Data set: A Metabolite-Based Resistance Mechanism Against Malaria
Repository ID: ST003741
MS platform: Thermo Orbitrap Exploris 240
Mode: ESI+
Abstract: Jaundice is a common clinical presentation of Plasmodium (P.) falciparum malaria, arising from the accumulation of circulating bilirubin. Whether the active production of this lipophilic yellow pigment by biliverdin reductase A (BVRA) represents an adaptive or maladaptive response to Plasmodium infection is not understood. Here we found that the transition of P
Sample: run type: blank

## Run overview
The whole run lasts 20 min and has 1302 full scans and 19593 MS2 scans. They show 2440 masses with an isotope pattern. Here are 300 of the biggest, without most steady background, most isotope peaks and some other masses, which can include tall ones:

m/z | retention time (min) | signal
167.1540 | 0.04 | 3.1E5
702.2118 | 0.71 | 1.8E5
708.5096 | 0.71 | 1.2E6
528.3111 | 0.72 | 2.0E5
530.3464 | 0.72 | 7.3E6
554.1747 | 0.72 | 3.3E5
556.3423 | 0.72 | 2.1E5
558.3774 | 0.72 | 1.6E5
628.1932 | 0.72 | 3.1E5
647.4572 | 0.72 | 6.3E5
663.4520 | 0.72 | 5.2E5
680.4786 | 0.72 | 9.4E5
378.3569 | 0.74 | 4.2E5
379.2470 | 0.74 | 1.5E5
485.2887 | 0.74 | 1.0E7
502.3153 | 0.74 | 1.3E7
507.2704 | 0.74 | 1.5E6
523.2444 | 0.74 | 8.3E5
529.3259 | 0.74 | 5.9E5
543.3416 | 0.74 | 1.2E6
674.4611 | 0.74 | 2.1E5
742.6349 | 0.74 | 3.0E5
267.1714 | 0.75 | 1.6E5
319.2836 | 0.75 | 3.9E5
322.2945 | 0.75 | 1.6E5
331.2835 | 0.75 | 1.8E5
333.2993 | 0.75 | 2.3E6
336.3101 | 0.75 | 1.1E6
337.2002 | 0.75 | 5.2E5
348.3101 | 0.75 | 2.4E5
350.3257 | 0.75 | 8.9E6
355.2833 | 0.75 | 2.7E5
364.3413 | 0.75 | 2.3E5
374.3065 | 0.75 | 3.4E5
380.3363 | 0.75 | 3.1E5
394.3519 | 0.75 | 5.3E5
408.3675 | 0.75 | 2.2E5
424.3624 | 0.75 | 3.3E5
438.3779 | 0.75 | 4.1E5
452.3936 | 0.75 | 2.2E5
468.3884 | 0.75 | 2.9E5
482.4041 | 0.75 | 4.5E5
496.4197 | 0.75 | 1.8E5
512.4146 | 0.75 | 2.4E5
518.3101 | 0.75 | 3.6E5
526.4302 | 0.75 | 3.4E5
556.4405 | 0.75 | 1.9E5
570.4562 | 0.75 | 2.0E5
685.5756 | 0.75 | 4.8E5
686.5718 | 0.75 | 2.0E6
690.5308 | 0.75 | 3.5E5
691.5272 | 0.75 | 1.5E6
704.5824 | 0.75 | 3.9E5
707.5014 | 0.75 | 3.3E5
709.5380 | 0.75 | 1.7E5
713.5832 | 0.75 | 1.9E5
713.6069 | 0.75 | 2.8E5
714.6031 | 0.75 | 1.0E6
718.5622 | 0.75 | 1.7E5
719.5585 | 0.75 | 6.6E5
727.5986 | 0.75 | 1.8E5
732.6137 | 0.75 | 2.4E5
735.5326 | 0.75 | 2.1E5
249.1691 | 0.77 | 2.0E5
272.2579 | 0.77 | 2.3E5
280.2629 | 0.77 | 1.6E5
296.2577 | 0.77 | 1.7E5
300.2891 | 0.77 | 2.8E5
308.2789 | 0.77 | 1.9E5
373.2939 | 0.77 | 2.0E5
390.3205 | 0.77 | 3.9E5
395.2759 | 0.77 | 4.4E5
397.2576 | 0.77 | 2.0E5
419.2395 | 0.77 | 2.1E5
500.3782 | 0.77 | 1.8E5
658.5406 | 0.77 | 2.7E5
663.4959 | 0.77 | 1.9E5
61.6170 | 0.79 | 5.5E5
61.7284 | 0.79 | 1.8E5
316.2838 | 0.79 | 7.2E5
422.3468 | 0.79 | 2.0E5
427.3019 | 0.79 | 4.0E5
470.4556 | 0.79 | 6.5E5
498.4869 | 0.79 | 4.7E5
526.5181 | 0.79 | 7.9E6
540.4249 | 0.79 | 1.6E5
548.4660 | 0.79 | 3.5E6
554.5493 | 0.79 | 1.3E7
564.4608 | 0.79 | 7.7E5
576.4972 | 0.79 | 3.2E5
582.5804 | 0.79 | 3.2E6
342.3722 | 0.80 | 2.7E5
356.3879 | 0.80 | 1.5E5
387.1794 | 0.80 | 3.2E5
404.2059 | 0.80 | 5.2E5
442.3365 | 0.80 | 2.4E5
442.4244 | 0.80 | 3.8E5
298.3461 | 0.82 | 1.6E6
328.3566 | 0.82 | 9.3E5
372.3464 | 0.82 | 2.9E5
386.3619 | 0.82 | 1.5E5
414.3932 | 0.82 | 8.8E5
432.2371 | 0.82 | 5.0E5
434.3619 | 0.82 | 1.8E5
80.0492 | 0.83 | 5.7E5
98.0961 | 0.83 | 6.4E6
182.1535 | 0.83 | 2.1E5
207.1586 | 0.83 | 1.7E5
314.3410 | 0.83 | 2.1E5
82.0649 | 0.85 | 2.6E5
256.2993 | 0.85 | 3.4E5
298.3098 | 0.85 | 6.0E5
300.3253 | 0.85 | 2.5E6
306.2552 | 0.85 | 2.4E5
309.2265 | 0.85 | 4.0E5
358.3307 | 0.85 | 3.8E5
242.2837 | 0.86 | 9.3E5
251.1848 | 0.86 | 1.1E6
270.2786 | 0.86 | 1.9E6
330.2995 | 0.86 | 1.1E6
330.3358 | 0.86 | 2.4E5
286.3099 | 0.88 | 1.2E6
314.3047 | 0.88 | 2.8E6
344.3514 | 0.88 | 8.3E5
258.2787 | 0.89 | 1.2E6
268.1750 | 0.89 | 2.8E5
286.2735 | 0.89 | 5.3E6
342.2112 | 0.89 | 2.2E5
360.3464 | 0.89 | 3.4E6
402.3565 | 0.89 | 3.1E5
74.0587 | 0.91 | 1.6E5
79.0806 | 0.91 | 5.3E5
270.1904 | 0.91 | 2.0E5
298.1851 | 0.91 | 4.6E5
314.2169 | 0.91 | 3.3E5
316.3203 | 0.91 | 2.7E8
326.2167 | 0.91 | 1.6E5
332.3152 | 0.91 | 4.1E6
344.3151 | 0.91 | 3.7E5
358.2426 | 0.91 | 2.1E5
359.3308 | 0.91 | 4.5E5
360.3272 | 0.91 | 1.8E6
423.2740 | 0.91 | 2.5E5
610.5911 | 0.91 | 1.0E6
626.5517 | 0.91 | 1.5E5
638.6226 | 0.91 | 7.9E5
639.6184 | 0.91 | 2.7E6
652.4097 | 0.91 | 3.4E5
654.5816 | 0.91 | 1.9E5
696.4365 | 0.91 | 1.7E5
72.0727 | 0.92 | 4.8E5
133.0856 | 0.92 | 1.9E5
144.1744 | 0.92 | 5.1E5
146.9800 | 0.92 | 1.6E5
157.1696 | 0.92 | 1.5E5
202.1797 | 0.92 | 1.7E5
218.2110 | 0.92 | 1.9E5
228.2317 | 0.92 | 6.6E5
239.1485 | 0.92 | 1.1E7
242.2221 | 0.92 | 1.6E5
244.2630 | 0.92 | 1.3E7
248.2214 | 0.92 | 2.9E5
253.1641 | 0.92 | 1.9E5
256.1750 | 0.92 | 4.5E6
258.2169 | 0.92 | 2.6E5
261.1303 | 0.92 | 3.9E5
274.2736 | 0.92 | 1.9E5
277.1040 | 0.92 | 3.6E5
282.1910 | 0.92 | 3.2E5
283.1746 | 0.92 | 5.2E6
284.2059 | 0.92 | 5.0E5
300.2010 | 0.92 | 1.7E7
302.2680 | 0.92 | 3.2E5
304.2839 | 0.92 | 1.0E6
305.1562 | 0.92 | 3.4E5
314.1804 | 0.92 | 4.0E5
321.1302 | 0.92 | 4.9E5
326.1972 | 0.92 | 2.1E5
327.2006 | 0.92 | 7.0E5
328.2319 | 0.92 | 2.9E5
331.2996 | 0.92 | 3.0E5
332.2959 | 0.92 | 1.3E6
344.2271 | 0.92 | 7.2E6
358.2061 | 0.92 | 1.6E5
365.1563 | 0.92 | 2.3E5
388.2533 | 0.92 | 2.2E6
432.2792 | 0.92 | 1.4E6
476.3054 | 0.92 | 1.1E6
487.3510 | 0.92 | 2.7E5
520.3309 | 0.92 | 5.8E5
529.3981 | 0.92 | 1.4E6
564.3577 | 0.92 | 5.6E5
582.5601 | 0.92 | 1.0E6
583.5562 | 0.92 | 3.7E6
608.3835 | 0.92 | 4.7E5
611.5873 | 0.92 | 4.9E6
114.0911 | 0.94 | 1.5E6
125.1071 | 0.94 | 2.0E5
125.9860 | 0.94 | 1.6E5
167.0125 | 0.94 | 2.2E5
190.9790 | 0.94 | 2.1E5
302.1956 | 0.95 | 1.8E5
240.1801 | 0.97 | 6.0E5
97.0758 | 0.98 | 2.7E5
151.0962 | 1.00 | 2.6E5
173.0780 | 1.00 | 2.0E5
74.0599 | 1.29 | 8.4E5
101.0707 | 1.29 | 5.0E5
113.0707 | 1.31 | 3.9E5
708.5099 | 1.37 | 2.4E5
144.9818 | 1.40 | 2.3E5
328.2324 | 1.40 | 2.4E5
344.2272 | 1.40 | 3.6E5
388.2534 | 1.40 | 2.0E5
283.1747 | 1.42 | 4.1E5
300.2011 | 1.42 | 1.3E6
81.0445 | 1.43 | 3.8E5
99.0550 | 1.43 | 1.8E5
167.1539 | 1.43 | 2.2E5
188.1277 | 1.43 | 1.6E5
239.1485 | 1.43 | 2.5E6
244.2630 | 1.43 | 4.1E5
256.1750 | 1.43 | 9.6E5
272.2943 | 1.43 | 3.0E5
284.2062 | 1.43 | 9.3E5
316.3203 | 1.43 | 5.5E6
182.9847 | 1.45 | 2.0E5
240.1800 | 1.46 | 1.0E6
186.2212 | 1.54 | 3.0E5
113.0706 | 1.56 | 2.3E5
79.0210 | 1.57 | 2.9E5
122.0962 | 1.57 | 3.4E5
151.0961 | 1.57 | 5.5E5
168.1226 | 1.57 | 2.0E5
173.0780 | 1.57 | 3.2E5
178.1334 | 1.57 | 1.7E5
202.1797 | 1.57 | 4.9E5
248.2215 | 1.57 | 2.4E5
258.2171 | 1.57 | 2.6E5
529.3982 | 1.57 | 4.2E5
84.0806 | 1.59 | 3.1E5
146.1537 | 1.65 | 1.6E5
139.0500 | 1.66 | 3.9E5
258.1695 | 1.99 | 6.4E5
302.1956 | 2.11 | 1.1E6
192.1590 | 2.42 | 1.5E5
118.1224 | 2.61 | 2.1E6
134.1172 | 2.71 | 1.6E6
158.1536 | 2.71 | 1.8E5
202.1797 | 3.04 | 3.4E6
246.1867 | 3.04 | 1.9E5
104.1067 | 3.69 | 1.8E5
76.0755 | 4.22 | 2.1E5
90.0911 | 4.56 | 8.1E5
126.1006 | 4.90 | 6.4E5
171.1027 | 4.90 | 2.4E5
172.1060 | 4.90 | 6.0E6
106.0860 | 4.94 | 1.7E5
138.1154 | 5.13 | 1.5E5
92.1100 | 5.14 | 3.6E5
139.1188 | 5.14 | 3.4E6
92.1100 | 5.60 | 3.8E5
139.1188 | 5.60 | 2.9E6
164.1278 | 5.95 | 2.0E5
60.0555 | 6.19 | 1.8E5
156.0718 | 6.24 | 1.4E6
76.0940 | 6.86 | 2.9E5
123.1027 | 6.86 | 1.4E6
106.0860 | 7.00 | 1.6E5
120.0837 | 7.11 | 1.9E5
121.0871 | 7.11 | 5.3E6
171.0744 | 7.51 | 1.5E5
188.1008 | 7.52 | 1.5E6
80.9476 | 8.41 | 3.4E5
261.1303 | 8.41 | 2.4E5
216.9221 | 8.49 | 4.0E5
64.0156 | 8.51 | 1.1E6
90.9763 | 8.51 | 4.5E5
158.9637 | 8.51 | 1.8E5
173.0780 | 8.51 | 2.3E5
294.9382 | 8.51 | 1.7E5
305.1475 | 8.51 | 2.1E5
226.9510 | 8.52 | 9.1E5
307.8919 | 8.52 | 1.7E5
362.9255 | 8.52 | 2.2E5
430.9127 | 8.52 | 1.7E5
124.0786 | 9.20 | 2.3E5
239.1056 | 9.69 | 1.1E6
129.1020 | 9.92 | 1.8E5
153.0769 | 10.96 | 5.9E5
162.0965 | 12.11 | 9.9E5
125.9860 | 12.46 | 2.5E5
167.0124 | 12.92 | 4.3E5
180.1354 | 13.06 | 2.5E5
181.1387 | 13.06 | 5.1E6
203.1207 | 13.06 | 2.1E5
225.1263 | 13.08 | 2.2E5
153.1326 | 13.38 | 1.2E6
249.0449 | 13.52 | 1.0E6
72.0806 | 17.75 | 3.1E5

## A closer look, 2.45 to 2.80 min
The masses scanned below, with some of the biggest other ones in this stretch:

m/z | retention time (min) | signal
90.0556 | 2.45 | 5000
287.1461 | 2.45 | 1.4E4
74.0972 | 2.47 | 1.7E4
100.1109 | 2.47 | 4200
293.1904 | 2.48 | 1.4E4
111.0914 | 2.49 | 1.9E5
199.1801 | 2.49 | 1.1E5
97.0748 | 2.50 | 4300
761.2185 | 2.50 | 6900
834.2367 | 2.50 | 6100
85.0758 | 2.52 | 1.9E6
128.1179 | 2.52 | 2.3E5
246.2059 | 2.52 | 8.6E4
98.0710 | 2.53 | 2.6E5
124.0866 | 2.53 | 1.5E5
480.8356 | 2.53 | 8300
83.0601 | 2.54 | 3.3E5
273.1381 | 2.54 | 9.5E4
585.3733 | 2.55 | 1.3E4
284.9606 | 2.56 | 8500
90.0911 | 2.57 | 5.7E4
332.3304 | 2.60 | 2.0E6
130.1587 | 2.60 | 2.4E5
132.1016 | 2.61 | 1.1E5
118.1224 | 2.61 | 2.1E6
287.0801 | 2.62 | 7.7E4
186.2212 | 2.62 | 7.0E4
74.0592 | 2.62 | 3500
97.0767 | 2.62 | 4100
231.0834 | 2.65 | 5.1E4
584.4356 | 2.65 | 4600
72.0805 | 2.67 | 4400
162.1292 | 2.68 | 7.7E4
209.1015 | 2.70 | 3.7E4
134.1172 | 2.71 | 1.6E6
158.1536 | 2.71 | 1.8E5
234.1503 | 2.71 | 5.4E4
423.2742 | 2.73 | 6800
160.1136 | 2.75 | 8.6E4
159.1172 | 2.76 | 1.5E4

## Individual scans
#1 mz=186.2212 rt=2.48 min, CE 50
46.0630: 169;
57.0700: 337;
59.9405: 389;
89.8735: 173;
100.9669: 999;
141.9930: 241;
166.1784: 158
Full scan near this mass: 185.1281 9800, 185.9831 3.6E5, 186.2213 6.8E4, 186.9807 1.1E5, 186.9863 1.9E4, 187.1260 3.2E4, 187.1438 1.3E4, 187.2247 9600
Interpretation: Best ion formula, uncertain: C12H28N+. Some main peaks are unassigned, so the spectrum may be mixed. The spectrum may be mixed.

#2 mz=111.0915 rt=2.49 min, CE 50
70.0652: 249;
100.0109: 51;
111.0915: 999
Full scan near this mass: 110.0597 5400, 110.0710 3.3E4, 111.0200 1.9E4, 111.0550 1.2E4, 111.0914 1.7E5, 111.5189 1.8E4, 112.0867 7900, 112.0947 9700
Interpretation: The ion is C6H11N2+. A better scan would help confirm this. Estimated probability 0.97.
Fragment ions:
- 70.0652 C4H8N+ (C2H3N lost)
- 111.0915 C6H11N2+ precursor

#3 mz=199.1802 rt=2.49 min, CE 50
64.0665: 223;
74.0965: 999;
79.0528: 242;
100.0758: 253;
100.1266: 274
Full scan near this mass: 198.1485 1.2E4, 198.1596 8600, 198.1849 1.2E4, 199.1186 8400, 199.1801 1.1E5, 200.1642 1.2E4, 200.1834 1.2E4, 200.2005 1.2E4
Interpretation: The ion is C11H23N2O+. Estimated probability 0.94.
Fragment ions:
- 74.0965 C4H12N+
- 100.0758 C5H10NO+ (C6H13N lost)
Structure candidates for C11H22N2O [M+H]+, most likely first:
- 3-cyclohexyl-1,1-diethylurea, CCN(CC)C(=O)NC1CCCCC1 26%
- other 74%

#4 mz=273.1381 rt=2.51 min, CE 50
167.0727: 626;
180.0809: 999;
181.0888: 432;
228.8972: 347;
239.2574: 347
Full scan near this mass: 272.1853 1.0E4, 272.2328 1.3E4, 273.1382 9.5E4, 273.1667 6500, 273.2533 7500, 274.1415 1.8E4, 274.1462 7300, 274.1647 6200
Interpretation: Best ion formula, uncertain: C19H17N2+. Estimated probability 0.60.
Fragment ions:
- 167.0727 C12H9N+•
- 180.0809 C13H10N+ (C6H7N lost)
- 181.0888 C13H11N+•

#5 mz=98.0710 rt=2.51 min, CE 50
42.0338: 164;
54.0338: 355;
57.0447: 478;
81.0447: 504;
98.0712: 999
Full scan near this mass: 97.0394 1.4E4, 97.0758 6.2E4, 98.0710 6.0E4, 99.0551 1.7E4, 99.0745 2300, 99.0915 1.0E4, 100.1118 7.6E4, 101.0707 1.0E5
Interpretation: The ion is C4H8N3+. Estimated probability 1.00.
Fragment ions:
- 42.0338 C2H4N+ (C2H4N2 lost)
- 54.0338 C3H4N+ (CH4N2 lost)
- 57.0447 C2H5N2+ (C2H3N lost)
- 81.0447 C4H5N2+ (NH3 lost)
- 98.0712 C4H8N3+ precursor

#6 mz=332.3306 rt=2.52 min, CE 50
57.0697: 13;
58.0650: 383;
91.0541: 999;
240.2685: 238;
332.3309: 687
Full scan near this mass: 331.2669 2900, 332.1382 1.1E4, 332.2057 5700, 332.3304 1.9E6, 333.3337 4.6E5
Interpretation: Benzyl-dimethyl-tetradecylammonium, CCCCCCCCCCCCCC[N+](C)(C)Cc1ccccc1 or a close isomer (C23H42N, [M]+). Estimated probability 0.97. Class: Benzene and substituted derivatives.
Fragment ions:
- 58.0650 C3H8N+
- 91.0541 C7H7+
- 240.2685 C16H34N+ (C7H8 lost)
- 332.3309 C23H42N+ precursor

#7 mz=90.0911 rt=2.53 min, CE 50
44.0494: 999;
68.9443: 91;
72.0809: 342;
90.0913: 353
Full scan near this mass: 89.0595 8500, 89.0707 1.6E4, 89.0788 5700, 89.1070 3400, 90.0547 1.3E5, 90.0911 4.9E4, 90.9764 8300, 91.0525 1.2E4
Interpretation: Ion C4H12NO+, likely [M+H]+ of C4H11NO; structure open. Estimated probability 0.73. The spectrum may be mixed.
Fragment ions:
- 44.0494 C2H6N+ (C2H6O lost)
- 72.0809 C4H10N+ (H2O lost)
- 90.0913 C4H12NO+ precursor
Structure candidates for C4H11NO [M+H]+, most likely first:
- Dimethylethanolamine, CN(C)CCO 30%
- 2-(ethylamino)ethanol, CCNCCO 7%
- other 63%

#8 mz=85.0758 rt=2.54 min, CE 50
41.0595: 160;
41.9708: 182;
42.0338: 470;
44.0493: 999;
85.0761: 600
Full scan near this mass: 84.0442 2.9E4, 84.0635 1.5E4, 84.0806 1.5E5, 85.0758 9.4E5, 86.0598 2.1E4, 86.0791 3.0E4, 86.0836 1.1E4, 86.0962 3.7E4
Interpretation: The ion is C4H9N2+. Estimated probability 0.91.
Fragment ions:
- 42.0338 C2H4N+ (C2H5N lost)
- 44.0493 C2H6N+ (C2H3N lost)
- 85.0761 C4H9N2+ precursor

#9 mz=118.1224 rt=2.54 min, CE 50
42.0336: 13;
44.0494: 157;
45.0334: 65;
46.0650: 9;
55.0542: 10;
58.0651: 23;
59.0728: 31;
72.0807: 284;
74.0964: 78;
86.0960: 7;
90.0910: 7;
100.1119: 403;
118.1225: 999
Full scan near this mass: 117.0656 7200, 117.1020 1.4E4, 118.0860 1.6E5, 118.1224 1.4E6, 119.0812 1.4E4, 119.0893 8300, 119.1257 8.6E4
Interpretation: [M+H]+ of N,N-Diethylethanolamine (C6H15NO); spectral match. CCN(CC)CCO. Compound class: Organic nitrogen compounds / Organonitrogen compounds.
Fragment ions:
- 44.0494 C2H6N+ (C4H10O lost)
- 45.0334 C2H5O+ (C4H11N lost)
- 72.0807 C4H10N+ (C2H6O lost)
- 74.0964 C4H12N+ (C2H4O lost)
- 100.1119 C6H14N+ (H2O lost)
- 118.1225 C6H16NO+ precursor

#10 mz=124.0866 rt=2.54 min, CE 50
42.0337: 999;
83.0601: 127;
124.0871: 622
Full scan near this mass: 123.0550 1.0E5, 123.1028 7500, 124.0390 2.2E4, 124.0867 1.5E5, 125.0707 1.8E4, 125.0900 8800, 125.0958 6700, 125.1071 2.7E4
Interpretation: Ion C6H10N3+, likely [M+H]+ of C6H9N3; structure open. Estimated probability 0.84.
Fragment ions:
- 42.0337 C2H4N+ (C4H6N2 lost)
- 83.0601 C4H7N2+ (C2H3N lost)
- 124.0871 C6H10N3+ precursor
Structure candidates for C6H9N3 [M+H]+, most likely first:
- 2,4,6-trimethyl-1,3,5-triazine, Cc1nc(C)nc(C)n1 19%
- other 81%

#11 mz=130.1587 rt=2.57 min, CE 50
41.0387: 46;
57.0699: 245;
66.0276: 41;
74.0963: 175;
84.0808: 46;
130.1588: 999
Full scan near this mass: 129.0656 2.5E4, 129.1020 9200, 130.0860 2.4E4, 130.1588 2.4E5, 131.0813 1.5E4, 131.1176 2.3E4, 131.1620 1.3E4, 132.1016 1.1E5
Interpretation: The ion is C8H20N+. Estimated probability 1.00. Class: Organonitrogen compounds.
Fragment ions:
- 41.0387 C3H5+
- 57.0699 C4H9+ (C4H11N lost)
- 74.0963 C4H12N+ (C4H8 lost)
- 130.1588 C8H20N+ precursor

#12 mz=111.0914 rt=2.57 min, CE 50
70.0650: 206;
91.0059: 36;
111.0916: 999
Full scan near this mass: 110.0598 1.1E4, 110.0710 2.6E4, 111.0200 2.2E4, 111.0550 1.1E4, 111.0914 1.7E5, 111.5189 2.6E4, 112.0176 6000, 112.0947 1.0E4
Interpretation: The ion is C6H11N2+. A better scan would help confirm this. Estimated probability 0.97.
Fragment ions:
- 70.0650 C4H8N+ (C2H3N lost)
- 111.0916 C6H11N2+ precursor

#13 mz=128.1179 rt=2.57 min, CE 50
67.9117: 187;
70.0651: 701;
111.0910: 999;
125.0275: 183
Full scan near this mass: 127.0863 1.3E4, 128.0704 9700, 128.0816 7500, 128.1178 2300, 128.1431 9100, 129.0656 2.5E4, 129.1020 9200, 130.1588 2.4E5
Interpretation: Ion C6H14N3+, likely [M+H]+ of C6H13N3; structure open. Estimated probability 0.75. The spectrum may be mixed.
Fragment ions:
- 70.0651 C4H8N+ (C2H6N2 lost)
- 111.0910 C6H11N2+ (NH3 lost)

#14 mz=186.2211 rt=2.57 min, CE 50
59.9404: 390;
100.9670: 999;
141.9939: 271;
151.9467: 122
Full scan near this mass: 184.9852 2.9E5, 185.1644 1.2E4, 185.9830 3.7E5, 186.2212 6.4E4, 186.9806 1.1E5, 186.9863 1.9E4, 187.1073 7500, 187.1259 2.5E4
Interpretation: Best ion formula, uncertain: C12H28N+. Some main peaks are unassigned, so the spectrum may be mixed. The spectrum may be mixed.

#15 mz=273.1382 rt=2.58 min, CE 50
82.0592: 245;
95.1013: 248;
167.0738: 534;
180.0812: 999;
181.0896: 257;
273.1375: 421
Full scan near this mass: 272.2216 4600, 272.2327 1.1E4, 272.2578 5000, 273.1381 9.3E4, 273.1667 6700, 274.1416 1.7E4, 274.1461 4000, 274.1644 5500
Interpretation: The ion is C19H17N2+. A better scan would help confirm this. Estimated probability 0.91.
Fragment ions:
- 167.0738 C12H9N+•
- 180.0812 C13H10N+ (C6H7N lost)
- 273.1375 C19H17N2+ precursor

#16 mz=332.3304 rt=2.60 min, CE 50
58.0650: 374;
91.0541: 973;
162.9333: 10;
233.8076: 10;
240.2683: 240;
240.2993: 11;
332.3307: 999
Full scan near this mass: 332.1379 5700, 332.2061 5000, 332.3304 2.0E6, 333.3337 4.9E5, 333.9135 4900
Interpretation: The ion is C23H42N+. Estimated probability 1.00. Class: Benzene and substituted derivatives.
Fragment ions:
- 58.0650 C3H8N+
- 91.0541 C7H7+
- 240.2683 C16H34N+ (C7H8 lost)
- 332.3307 C23H42N+ precursor

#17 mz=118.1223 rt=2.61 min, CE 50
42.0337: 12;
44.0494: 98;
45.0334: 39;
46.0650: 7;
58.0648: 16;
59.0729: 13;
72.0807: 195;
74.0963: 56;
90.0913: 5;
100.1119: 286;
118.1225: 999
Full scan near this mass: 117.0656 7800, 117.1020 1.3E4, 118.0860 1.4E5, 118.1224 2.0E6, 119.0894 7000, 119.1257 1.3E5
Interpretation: [M+H]+ of N,N-Diethylethanolamine (C6H15NO); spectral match. CCN(CC)CCO Regioisomers cannot be ruled out by MS2. Belongs to Organic nitrogen compounds > Organonitrogen compounds.
Fragment ions:
- 44.0494 C2H6N+ (C4H10O lost)
- 45.0334 C2H5O+ (C4H11N lost)
- 72.0807 C4H10N+ (C2H6O lost)
- 74.0963 C4H12N+ (C2H4O lost)
- 100.1119 C6H14N+ (H2O lost)
- 118.1225 C6H16NO+ precursor

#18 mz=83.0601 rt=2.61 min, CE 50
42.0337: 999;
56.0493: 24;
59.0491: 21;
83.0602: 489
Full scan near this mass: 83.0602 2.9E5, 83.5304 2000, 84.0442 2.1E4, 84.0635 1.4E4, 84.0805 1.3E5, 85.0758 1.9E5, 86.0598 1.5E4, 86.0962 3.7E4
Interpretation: The ion is C4H7N2+. Estimated probability 0.99.
Fragment ions:
- 42.0337 C2H4N+ (C2H3N lost)
- 83.0602 C4H7N2+ precursor

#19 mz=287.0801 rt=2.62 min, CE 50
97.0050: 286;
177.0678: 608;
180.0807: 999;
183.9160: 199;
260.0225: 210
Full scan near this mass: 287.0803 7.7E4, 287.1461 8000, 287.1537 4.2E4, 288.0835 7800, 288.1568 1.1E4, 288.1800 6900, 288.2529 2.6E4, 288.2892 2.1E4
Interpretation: Best ion formula, uncertain: C9H21O6P2+. A better scan would help confirm this. Some main peaks are unassigned, so the spectrum may be mixed.

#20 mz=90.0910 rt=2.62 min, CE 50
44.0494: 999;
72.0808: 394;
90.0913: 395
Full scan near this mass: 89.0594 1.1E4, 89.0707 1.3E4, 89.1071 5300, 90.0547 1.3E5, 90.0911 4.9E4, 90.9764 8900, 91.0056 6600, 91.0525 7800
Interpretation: Ion C4H12NO+, likely [M+H]+ of C4H11NO; structure open. Estimated probability 0.99. Class: Organonitrogen compounds.
Fragment ions:
- 44.0494 C2H6N+ (C2H6O lost)
- 72.0808 C4H10N+ (H2O lost)
- 90.0913 C4H12NO+ precursor
Structure candidates for C4H11NO [M+H]+, most likely first:
- Dimethylethanolamine, CN(C)CCO 38%
- 2-(ethylamino)ethanol, CCNCCO 12%
- 3-(methylamino)propan-1-ol, CNCCCO 4%
- other 46%

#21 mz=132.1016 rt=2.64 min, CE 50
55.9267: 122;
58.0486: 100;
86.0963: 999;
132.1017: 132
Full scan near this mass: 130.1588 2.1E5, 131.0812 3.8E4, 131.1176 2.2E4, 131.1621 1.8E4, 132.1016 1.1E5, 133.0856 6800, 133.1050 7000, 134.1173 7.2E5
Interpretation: Ion C6H14NO2+, likely [M+H]+ of C6H13NO2; structure open. Estimated probability 0.73. Class: Carboxylic acids and derivatives.
Fragment ions:
- 86.0963 C5H12N+ (CH2O2 lost)
- 132.1017 C6H14NO2+ precursor
Structure candidates for C6H13NO2 [M+H]+, most likely first:
- Isoleucine, CCC(C)C(N)C(=O)O 20%
- Leucine, CC(C)CC(N)C(=O)O 3%
- other 77%

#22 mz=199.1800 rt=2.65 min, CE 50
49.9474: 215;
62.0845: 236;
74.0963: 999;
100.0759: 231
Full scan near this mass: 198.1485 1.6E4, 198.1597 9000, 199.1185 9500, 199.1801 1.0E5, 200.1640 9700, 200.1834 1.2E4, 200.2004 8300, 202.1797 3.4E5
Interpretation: Best ion formula, uncertain: C11H23N2O+. Estimated probability 0.79. Class: Organic carbonic acids and derivatives.
Fragment ions:
- 74.0963 C4H12N+
- 100.0759 C5H10NO+ (C6H13N lost)
Structure candidates for C11H22N2O [M+H]+, most likely first:
- 3-cyclohexyl-1,1-diethylurea, CCN(CC)C(=O)NC1CCCCC1 26%
- other 74%

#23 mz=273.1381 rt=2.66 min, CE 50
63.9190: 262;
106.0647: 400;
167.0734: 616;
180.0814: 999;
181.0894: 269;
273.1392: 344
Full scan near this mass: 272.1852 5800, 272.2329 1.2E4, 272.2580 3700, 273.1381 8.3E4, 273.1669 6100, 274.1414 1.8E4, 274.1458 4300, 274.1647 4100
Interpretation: The ion is C19H17N2+. Estimated probability 0.99.
Fragment ions:
- 106.0647 C7H8N+
- 167.0734 C12H9N+•
- 180.0814 C13H10N+ (C6H7N lost)
- 181.0894 C13H11N+•
- 273.1392 C19H17N2+ precursor
Structure candidates for C19H16N2 [M+H]+, most likely first:
- 9-(2-pyridin-2-ylethyl)carbazole, c1ccc(CCn2c3ccccc3c3ccccc32)nc1 8%
- 9-(2-pyridin-4-ylethyl)carbazole, c1ccc2c(c1)c1ccccc1n2CCc1ccncc1 6%
- other 86%

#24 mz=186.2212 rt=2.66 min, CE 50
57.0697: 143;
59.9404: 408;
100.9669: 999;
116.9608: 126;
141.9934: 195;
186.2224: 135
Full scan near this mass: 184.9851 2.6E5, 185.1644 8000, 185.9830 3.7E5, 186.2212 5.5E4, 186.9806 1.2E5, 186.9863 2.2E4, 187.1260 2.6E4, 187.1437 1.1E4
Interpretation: Best ion formula, uncertain: C12H28N+. Some main peaks are unassigned, so the spectrum may be mixed. The spectrum may be mixed.

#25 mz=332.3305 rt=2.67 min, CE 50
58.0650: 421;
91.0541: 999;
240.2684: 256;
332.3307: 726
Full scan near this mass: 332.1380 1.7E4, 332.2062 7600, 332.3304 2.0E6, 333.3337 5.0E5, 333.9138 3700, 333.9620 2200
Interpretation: Benzyl-dimethyl-tetradecylammonium, CCCCCCCCCCCCCC[N+](C)(C)Cc1ccccc1 or a close isomer (C23H42N, [M]+). Estimated probability 0.97.
Fragment ions:
- 58.0650 C3H8N+
- 91.0541 C7H7+
- 240.2684 C16H34N+ (C7H8 lost)
- 332.3307 C23H42N+ precursor

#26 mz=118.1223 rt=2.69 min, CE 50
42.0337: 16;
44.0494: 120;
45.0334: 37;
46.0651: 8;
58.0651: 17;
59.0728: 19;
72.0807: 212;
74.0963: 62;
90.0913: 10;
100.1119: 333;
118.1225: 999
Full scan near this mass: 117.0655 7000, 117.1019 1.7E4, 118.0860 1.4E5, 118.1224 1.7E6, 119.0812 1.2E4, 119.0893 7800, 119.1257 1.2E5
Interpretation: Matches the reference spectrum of N,N-Diethylethanolamine. Formula C6H15NO, ion [M+H]+, structure CCN(CC)CCO.
Fragment ions:
- 44.0494 C2H6N+ (C4H10O lost)
- 45.0334 C2H5O+ (C4H11N lost)
- 72.0807 C4H10N+ (C2H6O lost)
- 74.0963 C4H12N+ (C2H4O lost)
- 100.1119 C6H14N+ (H2O lost)
- 118.1225 C6H16NO+ precursor

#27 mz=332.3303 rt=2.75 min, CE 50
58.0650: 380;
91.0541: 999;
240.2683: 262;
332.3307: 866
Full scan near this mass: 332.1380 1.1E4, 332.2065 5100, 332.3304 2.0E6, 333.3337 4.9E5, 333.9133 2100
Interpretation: Benzyl-dimethyl-tetradecylammonium, CCCCCCCCCCCCCC[N+](C)(C)Cc1ccccc1 or a close isomer (C23H42N, [M]+). Estimated probability 0.97. Class: Benzene and substituted derivatives.
Fragment ions:
- 58.0650 C3H8N+
- 91.0541 C7H7+
- 240.2683 C16H34N+ (C7H8 lost)
- 332.3307 C23H42N+ precursor

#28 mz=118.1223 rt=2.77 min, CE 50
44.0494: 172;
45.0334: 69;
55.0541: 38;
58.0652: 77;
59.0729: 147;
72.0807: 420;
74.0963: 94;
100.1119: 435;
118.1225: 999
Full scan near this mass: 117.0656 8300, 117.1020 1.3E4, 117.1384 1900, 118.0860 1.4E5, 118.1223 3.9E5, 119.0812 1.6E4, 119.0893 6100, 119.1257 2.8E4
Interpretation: C6H15NO, seen as [M+H]+. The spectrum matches N,N-Diethylethanolamine, CCN(CC)CCO (MSI level 2). (Organic nitrogen compounds / Organonitrogen compounds).
Fragment ions:
- 44.0494 C2H6N+ (C4H10O lost)
- 45.0334 C2H5O+ (C4H11N lost)
- 72.0807 C4H10N+ (C2H6O lost)
- 74.0963 C4H12N+ (C2H4O lost)
- 100.1119 C6H14N+ (H2O lost)
- 118.1225 C6H16NO+ precursor

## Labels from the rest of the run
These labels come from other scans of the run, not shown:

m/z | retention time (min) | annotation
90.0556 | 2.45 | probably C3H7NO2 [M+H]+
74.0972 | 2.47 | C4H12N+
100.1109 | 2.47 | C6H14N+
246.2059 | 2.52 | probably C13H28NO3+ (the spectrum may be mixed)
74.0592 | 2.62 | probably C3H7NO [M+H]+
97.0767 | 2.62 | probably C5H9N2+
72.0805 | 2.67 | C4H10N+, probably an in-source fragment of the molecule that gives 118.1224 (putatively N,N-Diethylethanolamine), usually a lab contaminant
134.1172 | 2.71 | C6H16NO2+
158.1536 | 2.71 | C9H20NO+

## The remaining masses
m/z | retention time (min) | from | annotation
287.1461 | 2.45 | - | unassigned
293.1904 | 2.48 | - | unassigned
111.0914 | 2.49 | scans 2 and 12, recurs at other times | probably C6H11N2+ (perhaps background, or a peak's tail)
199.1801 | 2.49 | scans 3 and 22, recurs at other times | C11H23N2O+ (perhaps background, or a peak's tail)
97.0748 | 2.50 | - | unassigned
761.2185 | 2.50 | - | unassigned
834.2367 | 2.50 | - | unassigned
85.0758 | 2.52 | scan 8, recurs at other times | C4H9N2+ (perhaps background, or a peak's tail)
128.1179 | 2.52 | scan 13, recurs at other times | probably C6H13N3 [M+H]+ (the spectrum may be mixed) (perhaps background, or a peak's tail)
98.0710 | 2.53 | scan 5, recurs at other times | C4H8N3+ (perhaps background, or a peak's tail)
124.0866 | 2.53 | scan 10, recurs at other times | probably C6H9N3 [M+H]+ (perhaps background, or a peak's tail)
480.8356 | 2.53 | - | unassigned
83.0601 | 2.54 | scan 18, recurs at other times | C4H7N2+ (perhaps background, or a peak's tail)
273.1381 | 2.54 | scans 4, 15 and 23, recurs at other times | tentatively C19H17N2+ (perhaps background, or a peak's tail)
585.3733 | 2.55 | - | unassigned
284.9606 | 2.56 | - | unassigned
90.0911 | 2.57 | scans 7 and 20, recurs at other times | probably C4H11NO [M+H]+ (the spectrum may be mixed) (perhaps background, or a peak's tail)
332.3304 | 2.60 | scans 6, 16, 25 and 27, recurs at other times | Benzyl-dimethyl-tetradecylammonium or an isomer, C23H42N [M]+, usually a lab contaminant (perhaps background, or a peak's tail)
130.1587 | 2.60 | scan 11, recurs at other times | C8H20N+ (perhaps background, or a peak's tail)
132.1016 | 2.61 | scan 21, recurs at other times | probably C6H13NO2 [M+H]+ (perhaps background, or a peak's tail)
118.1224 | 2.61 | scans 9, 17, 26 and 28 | putatively N,N-Diethylethanolamine, C6H15NO [M+H]+, usually a lab contaminant
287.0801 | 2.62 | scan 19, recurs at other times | tentatively C9H21O6P2+ (the spectrum may be mixed) (perhaps background, or a peak's tail)
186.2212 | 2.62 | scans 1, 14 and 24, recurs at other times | tentatively C12H28N+ (the spectrum may be mixed) (perhaps background, or a peak's tail)
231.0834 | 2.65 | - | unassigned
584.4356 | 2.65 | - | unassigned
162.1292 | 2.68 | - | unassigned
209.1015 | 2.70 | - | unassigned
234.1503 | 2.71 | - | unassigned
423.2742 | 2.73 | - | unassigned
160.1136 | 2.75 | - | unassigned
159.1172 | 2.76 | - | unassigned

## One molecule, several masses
- At 2.61 min, 2 masses probably come from one molecule, putatively N,N-Diethylethanolamine (C6H15NO), usually a lab contaminant: 118.1224 [M+H]+ and 72.0805 fragment.